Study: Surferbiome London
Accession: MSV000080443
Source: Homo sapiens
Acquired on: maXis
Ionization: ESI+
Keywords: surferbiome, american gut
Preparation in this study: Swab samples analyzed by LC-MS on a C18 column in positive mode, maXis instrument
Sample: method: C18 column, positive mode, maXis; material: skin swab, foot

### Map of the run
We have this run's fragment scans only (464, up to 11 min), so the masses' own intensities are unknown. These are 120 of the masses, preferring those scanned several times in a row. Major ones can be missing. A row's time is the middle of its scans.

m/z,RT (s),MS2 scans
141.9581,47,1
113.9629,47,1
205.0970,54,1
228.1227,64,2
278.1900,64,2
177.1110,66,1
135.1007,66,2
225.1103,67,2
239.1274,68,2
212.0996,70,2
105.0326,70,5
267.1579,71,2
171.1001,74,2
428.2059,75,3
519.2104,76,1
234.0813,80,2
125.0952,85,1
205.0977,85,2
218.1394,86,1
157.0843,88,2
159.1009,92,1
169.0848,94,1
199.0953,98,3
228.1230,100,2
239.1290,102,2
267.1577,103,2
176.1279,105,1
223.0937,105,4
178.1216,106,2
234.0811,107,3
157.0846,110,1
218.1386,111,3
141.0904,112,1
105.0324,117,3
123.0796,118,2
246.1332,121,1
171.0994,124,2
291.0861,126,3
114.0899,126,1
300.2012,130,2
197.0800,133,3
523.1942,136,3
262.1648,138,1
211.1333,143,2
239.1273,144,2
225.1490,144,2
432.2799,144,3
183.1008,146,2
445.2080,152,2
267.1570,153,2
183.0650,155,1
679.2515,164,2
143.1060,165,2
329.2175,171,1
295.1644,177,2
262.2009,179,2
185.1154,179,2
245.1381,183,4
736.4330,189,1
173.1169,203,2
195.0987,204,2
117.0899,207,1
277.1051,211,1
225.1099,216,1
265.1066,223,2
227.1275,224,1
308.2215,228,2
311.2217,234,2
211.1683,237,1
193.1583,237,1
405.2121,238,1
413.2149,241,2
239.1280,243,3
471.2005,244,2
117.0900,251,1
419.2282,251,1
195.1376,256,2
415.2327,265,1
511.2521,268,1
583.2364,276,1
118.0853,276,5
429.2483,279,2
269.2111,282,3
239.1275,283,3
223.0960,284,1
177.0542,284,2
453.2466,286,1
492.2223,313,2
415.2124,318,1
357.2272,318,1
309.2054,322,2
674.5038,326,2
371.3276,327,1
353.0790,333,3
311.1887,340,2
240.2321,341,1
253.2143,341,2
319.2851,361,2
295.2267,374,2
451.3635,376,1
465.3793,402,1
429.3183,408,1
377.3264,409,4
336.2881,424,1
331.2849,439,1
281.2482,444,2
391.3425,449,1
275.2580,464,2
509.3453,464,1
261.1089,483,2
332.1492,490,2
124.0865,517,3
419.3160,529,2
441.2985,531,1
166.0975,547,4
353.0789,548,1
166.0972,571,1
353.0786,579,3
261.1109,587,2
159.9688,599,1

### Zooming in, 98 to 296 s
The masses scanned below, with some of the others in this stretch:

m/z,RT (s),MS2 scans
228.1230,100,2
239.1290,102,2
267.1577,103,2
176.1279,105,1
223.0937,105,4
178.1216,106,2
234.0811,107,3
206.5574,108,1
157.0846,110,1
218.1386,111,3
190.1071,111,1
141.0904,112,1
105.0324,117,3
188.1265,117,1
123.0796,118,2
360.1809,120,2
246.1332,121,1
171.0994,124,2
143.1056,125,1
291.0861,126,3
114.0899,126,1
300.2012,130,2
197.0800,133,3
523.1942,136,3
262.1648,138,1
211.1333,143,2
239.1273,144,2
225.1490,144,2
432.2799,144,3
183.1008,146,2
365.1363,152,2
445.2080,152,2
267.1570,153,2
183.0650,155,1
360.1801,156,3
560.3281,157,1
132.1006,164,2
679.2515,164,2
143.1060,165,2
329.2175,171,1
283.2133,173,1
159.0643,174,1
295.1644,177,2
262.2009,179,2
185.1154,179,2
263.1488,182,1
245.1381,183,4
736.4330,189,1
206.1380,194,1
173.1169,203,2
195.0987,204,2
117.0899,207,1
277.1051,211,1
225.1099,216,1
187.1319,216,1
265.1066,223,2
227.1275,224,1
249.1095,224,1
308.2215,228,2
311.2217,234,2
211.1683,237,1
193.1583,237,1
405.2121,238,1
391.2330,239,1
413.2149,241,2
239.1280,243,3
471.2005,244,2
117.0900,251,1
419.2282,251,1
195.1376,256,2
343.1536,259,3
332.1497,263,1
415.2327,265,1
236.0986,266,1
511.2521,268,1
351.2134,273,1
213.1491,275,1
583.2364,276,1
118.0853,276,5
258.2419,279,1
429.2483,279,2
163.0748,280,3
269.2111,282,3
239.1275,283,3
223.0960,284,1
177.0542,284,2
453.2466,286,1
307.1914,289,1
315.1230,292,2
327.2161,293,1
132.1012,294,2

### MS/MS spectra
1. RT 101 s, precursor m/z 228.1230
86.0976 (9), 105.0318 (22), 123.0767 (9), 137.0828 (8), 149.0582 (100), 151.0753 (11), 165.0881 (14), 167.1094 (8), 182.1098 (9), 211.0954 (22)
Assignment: Ion formula probably C11H18NO4+. Estimated probability 0.78.
Assigned peaks: 149.0582 C9H9O2+; 151.0753 C9H11O2+ loss of C2H7NO2; 211.0954 C11H15O4+ loss of NH3

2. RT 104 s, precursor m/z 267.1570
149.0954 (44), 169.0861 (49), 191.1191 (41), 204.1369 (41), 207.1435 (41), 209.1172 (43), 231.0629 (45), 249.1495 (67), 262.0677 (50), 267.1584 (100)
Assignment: No annotation.

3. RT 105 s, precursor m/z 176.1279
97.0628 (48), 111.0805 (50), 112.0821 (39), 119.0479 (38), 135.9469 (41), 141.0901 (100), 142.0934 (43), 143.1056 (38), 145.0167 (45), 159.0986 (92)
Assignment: The ion is C8H18NO3+.

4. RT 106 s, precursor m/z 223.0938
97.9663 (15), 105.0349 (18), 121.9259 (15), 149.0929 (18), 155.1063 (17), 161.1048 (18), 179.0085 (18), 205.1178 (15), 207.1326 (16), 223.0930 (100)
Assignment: Ion formula probably C10H16NaO4+. A better scan would help confirm this. Some main peaks are unassigned, so the spectrum may be mixed.

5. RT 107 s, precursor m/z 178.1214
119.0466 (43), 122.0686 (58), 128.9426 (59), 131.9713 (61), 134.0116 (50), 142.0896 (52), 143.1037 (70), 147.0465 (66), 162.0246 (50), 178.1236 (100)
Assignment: Mass differences fit C3H9N to 119.0466.

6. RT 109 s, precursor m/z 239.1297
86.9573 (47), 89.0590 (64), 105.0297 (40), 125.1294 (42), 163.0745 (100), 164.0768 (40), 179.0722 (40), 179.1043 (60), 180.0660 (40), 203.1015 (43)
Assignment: Ion formula probably C13H19O4+. A better scan would help confirm this. Some main peaks are unassigned, so the spectrum may be mixed.

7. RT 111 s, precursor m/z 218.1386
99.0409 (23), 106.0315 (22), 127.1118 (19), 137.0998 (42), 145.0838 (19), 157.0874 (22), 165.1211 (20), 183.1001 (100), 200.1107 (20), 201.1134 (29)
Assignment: The ion is C10H20NO4+. Some main peaks are unassigned, so the spectrum may be mixed.

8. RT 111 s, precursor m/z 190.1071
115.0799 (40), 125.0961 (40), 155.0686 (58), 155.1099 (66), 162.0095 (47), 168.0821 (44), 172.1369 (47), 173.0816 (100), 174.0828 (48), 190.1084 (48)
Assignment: Ion formula probably C8H16NO4+. Some main peaks are unassigned, so the spectrum may be mixed.

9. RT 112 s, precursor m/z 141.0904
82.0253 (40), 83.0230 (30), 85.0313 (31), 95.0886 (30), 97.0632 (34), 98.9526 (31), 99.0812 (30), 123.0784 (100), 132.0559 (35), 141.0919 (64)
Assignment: Ion formula probably C8H13O2+. A better scan would help confirm this.

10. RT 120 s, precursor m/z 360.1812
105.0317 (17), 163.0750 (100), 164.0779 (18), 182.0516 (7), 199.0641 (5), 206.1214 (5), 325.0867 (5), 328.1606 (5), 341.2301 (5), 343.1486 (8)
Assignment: The ion is C20H26NO5+. Estimated probability 0.99. Likely class: Benzene and substituted derivatives.
Assigned peaks: 163.0750 C10H11O2+

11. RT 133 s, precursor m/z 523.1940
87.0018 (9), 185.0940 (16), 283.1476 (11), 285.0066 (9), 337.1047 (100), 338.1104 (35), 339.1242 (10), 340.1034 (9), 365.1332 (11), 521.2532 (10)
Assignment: Ion formula probably C27H32NaO9+. Estimated probability 0.54.
Assigned peaks: 185.0940 C11H14NaO+; 283.1476 C22H19+; 365.1332 C20H22NaO5+

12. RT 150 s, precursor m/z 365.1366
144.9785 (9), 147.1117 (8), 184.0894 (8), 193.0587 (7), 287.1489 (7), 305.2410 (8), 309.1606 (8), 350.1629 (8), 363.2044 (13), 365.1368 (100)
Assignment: The ion is C20H22NaO5+. This ion alone may not settle the call.

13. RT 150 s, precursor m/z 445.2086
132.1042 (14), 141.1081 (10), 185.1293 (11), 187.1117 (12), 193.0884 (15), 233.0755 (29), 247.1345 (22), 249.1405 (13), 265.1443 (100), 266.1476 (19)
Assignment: Ion C21H33O10+, likely [M+H]+ of C21H32O10; structure open.

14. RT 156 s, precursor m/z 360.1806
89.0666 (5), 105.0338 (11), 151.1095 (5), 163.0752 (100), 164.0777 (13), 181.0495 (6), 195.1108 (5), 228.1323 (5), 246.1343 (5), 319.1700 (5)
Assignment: The ion is C20H26NO5+. Estimated probability 0.95.
Assigned peaks: 105.0338 C7H5O+; 163.0752 C10H11O2+; 181.0495 C9H9O4+

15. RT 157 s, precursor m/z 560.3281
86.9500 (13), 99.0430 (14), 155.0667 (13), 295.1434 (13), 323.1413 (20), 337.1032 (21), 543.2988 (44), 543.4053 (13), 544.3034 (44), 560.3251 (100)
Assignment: Mass differences fit NH3 to 543.2988.

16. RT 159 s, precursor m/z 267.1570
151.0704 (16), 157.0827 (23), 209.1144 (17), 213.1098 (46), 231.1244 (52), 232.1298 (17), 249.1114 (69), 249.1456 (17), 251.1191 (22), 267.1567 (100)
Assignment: Ion formula probably C13H24NaO4+. A better scan would help confirm this.

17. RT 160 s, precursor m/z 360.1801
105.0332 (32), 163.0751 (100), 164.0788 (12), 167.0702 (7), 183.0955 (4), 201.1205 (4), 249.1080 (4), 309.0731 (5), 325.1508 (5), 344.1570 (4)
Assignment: The ion is C20H26NO5+. Estimated probability 0.97.
Assigned peaks: 105.0332 C7H5O+; 163.0751 C10H11O2+; 167.0702 C9H11O3+

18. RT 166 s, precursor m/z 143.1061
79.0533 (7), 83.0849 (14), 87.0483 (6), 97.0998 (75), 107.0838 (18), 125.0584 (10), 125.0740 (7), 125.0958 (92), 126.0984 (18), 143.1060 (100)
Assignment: Ion C8H15O2+, likely [M+H]+ of C8H14O2; structure open. A better scan would help confirm this. Estimated probability 0.86.
Assigned peaks: 79.0533 C6H7+; 83.0849 C6H11+ loss of C2H4O2; 97.0998 C7H13+ loss of CH2O2; 125.0958 C8H13O+ loss of H2O; 143.1060 C8H15O2+ precursor
Possible structures for C8H14O2 [M+H]+ (probability): 0.08 gamma-Octanolactone, CCCCC1CCC(=O)O1; 0.04 CCCC1CCCC(=O)O1; 0.88 not listed

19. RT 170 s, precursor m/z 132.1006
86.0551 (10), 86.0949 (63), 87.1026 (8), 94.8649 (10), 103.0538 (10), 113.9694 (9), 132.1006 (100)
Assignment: Mass differences fit CH2O2 to 86.0949.

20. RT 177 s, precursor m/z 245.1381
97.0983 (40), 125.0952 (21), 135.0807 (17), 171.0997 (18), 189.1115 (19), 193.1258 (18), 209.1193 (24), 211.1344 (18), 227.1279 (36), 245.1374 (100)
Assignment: No annotation.

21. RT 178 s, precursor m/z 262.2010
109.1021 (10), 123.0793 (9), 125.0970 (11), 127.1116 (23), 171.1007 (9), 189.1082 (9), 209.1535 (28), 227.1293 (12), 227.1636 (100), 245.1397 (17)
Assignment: Ion formula probably C13H28NO4+. A better scan would help confirm this. Estimated probability 0.86.
Assigned peaks: 123.0793 C8H11O+; 127.1116 C8H15O+; 209.1535 C13H21O2+ loss of 2 H2O + NH3; 227.1636 C13H23O3+ loss of H2O + NH3
Possible structures for C13H24O4 [M+NH4]+ (probability): 0.06 SCB1, CC(C)CCCCC(O)C1C(=O)OCC1CO; 0.04 COC(=O)C1CCC(C)(C(C)(C)O)OC1(C)C; 0.90 not listed

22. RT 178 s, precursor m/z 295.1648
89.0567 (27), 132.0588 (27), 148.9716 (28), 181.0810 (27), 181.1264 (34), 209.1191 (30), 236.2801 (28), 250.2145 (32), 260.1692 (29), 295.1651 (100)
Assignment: Ion formula probably C15H23N2O4+. The call may need more than this one scan. Some main peaks are unassigned, so the spectrum may be mixed.

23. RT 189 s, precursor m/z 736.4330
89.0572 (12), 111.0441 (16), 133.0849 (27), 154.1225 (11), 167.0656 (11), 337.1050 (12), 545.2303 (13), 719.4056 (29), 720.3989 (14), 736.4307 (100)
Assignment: Mass differences fit NH3 to 719.4056. Small ions: 154.1225 C9H16NO+, 111.0441 C6H7O2+.

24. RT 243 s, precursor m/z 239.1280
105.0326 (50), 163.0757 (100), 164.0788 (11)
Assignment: Ion C13H19O4+, likely [M+H]+ of C13H18O4; structure open. Estimated probability 1.00.
Assigned peaks: 105.0326 C7H5O+; 163.0757 C10H11O2+ loss of C3H8O2

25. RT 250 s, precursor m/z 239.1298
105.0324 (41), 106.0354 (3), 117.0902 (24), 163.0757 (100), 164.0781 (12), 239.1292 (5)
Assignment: Ion C13H19O4+, likely [M+H]+ of C13H18O4; structure open. Estimated probability 0.99.
Assigned peaks: 105.0324 C7H5O+; 117.0902 C6H13O2+; 163.0757 C10H11O2+ loss of C3H8O2; 239.1292 C13H19O4+ precursor

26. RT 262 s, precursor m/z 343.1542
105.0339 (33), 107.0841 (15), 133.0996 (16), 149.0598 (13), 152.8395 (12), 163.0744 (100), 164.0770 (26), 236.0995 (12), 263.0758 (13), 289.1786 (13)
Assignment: [M+H]+ of C20H22O5; a weak lead is Di(propylene glycol) dibenzoate, CC(COCC(C)OC(=O)c1ccccc1)OC(=O)c1ccccc1 or something close to it. Estimated probability 0.57.
Assigned peaks: 105.0339 C7H5O+; 107.0841 C8H11+; 149.0598 C9H9O2+; 163.0744 C10H11O2+
Possible structures for C20H22O5 [M+H]+ (probability): 0.40 Di(propylene glycol) dibenzoate, CC(COCC(C)OC(=O)c1ccccc1)OC(=O)c1ccccc1; 0.08 3-(3-benzoyloxypropoxy)propyl benzoate, O=C(OCCCOCCCOC(=O)c1ccccc1)c1ccccc1; 0.05 2-(2-benzoyloxypropoxy)propyl benzoate, CC(COC(=O)c1ccccc1)OCC(C)OC(=O)c1ccccc1; 0.47 not listed

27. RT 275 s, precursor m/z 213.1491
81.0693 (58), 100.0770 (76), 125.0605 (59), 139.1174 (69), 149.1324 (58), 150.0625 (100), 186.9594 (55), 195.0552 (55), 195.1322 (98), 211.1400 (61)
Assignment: Mass differences fit CH2O2 + H2O to 149.1324. Small ions: 149.1324 C11H17+, 81.0693 C6H9+.

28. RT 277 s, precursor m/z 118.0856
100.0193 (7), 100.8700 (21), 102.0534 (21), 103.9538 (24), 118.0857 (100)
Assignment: Ion formula probably C5H12NO2+. A better scan would help confirm this.

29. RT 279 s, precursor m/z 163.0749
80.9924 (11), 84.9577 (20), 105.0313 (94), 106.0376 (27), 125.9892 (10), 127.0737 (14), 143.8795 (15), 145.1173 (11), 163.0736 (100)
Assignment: The ion is C10H11O2+. A better scan would help confirm this. Some main peaks are unassigned, so the spectrum may be mixed.

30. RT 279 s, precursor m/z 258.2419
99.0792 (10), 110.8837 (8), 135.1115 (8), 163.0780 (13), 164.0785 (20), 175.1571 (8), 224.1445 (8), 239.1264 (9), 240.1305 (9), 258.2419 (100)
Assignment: Not annotated.

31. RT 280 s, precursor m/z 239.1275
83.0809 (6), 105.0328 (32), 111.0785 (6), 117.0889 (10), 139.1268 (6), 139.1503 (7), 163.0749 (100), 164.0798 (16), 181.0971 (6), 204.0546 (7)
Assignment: Ion C13H19O4+, likely [M+H]+ of C13H18O4; structure open. Estimated probability 0.82.
Assigned peaks: 105.0328 C7H5O+; 163.0749 C10H11O2+ loss of C3H8O2
Possible structures for C13H18O4 [M+H]+ (probability): 0.18 1-(2-hydroxypropoxy)propan-2-yl benzoate, CC(O)COCC(C)OC(=O)c1ccccc1; 0.08 1-(1-hydroxypropan-2-yloxy)propan-2-yl benzoate, CC(CO)OCC(C)OC(=O)c1ccccc1; 0.74 not listed

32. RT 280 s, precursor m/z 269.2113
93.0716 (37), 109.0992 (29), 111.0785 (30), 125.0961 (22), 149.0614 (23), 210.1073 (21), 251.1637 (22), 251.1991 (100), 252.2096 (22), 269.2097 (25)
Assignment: The ion is C16H29O3+. Some main peaks are unassigned, so the spectrum may be mixed.

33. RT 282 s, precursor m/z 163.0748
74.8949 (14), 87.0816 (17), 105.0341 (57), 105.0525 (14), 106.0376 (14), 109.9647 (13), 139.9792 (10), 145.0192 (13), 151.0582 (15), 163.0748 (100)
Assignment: The ion is C10H11O2+. A better scan would help confirm this.

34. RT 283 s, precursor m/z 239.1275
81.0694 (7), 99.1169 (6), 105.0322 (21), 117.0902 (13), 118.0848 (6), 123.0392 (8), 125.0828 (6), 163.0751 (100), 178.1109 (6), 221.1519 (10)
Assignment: Ion C13H19O4+, likely [M+H]+ of C13H18O4; structure open. Estimated probability 0.93.
Assigned peaks: 81.0694 C6H9+; 99.1169 C7H15+; 105.0322 C7H5O+; 117.0902 C6H13O2+; 163.0751 C10H11O2+ loss of C3H8O2
Possible structures for C13H18O4 [M+H]+ (probability): 0.38 1-(2-hydroxypropoxy)propan-2-yl benzoate, CC(O)COCC(C)OC(=O)c1ccccc1; 0.10 1-(1-hydroxypropan-2-yloxy)propan-2-yl benzoate, CC(CO)OCC(C)OC(=O)c1ccccc1; 0.52 not listed

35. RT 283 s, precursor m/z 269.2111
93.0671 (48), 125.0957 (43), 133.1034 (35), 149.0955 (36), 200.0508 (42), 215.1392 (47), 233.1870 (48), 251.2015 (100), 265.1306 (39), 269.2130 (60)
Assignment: Unknown.

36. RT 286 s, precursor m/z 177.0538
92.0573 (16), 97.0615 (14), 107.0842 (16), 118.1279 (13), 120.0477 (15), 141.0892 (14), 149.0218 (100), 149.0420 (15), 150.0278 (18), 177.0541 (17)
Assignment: Ion formula probably C10H9O3+. A better scan would help confirm this. Some main peaks are unassigned, so the spectrum may be mixed.

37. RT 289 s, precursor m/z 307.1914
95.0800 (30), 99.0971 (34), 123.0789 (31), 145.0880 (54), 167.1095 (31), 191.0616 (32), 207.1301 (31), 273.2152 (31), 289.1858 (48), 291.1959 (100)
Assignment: Ion formula probably C18H27O4+. A better scan would help confirm this. Some main peaks are unassigned, so the spectrum may be mixed.

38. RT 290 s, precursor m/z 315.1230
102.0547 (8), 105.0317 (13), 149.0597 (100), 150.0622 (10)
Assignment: Tentatively Diethylene glycol dibenzoate, O=C(OCCOCCOC(=O)c1ccccc1)c1ccccc1 (C18H18O5, [M+H]+). A better scan would help confirm this. Estimated probability 0.50.
Assigned peaks: 149.0597 C9H9O2+
Possible structures for C18H18O5 [M+H]+ (probability): 0.50 Diethylene glycol dibenzoate, O=C(OCCOCCOC(=O)c1ccccc1)c1ccccc1; 0.50 not listed

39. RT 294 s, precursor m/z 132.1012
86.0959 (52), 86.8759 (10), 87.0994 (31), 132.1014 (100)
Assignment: Ion C6H14NO2+, likely [M+H]+ of C6H13NO2; structure open. A better scan would help confirm this. Estimated probability 0.75.
Assigned peaks: 86.0959 C5H12N+ loss of CH2O2; 132.1014 C6H14NO2+ precursor
Possible structures for C6H13NO2 [M+H]+ (probability): 0.44 Leucine, CC(C)CC(N)C(=O)O; 0.05 Isoleucine, CCC(C)C(N)C(=O)O; 0.51 not listed

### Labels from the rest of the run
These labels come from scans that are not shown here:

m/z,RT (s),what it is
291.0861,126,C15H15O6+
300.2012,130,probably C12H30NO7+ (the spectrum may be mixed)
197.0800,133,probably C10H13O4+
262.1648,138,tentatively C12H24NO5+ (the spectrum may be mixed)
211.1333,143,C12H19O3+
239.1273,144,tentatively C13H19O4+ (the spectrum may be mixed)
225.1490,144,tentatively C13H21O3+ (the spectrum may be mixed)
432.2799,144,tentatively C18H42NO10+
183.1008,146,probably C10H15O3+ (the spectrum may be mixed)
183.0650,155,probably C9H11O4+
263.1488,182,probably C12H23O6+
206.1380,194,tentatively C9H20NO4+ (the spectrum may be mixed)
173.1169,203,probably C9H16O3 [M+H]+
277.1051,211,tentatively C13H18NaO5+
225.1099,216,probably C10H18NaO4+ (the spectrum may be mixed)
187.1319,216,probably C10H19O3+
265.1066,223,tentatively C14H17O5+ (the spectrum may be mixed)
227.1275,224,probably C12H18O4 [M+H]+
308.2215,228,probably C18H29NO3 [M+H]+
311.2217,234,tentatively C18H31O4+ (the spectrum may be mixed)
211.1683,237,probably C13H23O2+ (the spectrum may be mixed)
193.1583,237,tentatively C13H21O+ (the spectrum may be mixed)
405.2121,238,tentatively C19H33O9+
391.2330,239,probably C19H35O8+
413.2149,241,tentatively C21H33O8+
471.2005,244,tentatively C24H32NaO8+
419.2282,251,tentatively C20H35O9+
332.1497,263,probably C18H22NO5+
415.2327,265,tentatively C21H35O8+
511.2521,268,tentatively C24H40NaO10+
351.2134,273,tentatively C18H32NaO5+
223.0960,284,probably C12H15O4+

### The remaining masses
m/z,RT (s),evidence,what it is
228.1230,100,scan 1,tentatively C11H18NO4+
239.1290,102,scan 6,tentatively C13H19O4+ (the spectrum may be mixed)
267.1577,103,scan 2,unlabelled
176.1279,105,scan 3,probably C8H18NO3+
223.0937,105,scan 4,tentatively C10H16NaO4+ (the spectrum may be mixed)
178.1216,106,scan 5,unlabelled
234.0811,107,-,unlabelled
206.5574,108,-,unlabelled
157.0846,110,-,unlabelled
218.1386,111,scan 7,probably C10H20NO4+ (the spectrum may be mixed)
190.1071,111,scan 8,tentatively C8H16NO4+ (the spectrum may be mixed)
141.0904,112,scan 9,tentatively C8H13O2+
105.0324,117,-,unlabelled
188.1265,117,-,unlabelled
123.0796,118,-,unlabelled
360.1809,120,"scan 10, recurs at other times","C20H26NO5+ (perhaps background, or a peak's tail)"
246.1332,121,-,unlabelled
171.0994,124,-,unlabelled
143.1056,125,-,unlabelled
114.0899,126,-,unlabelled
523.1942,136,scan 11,tentatively C27H32NaO9+
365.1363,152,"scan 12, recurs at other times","probably C20H22NaO5+ (perhaps background, or a peak's tail)"
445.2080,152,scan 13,probably C21H32O10 [M+H]+
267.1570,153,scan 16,tentatively C13H24NaO4+
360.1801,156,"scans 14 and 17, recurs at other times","C20H26NO5+ (perhaps background, or a peak's tail)"
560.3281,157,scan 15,unlabelled
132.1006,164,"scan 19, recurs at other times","unlabelled (perhaps background, or a peak's tail)"
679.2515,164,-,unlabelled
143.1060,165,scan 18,probably C8H14O2 [M+H]+
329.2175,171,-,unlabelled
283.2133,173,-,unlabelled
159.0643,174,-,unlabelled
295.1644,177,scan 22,tentatively C15H23N2O4+ (the spectrum may be mixed)
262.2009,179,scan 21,tentatively C13H28NO4+
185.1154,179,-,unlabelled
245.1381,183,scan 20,unlabelled
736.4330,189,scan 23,unlabelled
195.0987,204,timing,probably [M+Na]+ of the molecule that gives 173.1169 (C9H16O3)
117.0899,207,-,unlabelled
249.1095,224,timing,probably [M+Na]+ of the molecule that gives 227.1275 (C12H18O4)
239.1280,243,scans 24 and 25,probably C13H18O4 [M+H]+
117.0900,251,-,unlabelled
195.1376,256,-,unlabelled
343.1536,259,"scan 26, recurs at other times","tentatively Di(propylene glycol) dibenzoate or an isomer, C20H22O5 [M+H]+, usually a lab contaminant (perhaps background, or a peak's tail)"
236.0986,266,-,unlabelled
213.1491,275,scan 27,unlabelled
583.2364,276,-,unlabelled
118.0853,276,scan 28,tentatively C5H12NO2+
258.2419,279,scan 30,unlabelled
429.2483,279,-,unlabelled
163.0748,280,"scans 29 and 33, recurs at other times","probably C10H11O2+ (the spectrum may be mixed) (perhaps background, or a peak's tail)"
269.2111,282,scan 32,probably C16H29O3+ (the spectrum may be mixed)
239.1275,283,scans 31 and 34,probably C13H18O4 [M+H]+
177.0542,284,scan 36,tentatively C10H9O3+ (the spectrum may be mixed)
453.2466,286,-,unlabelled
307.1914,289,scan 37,tentatively C18H27O4+ (the spectrum may be mixed)
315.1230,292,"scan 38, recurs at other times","tentatively Diethylene glycol dibenzoate, C18H18O5 [M+H]+, usually a lab contaminant (perhaps background, or a peak's tail)"
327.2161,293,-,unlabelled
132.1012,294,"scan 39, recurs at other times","probably C6H13NO2 [M+H]+ (perhaps background, or a peak's tail)"

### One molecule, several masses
- At 203 s, 2 masses probably come from one molecule, C9H16O3: 173.1169 [M+H]+ and 195.0987 [M+Na]+.
- At 224 s, 2 masses probably come from one molecule, C12H18O4: 227.1275 [M+H]+ and 249.1095 [M+Na]+.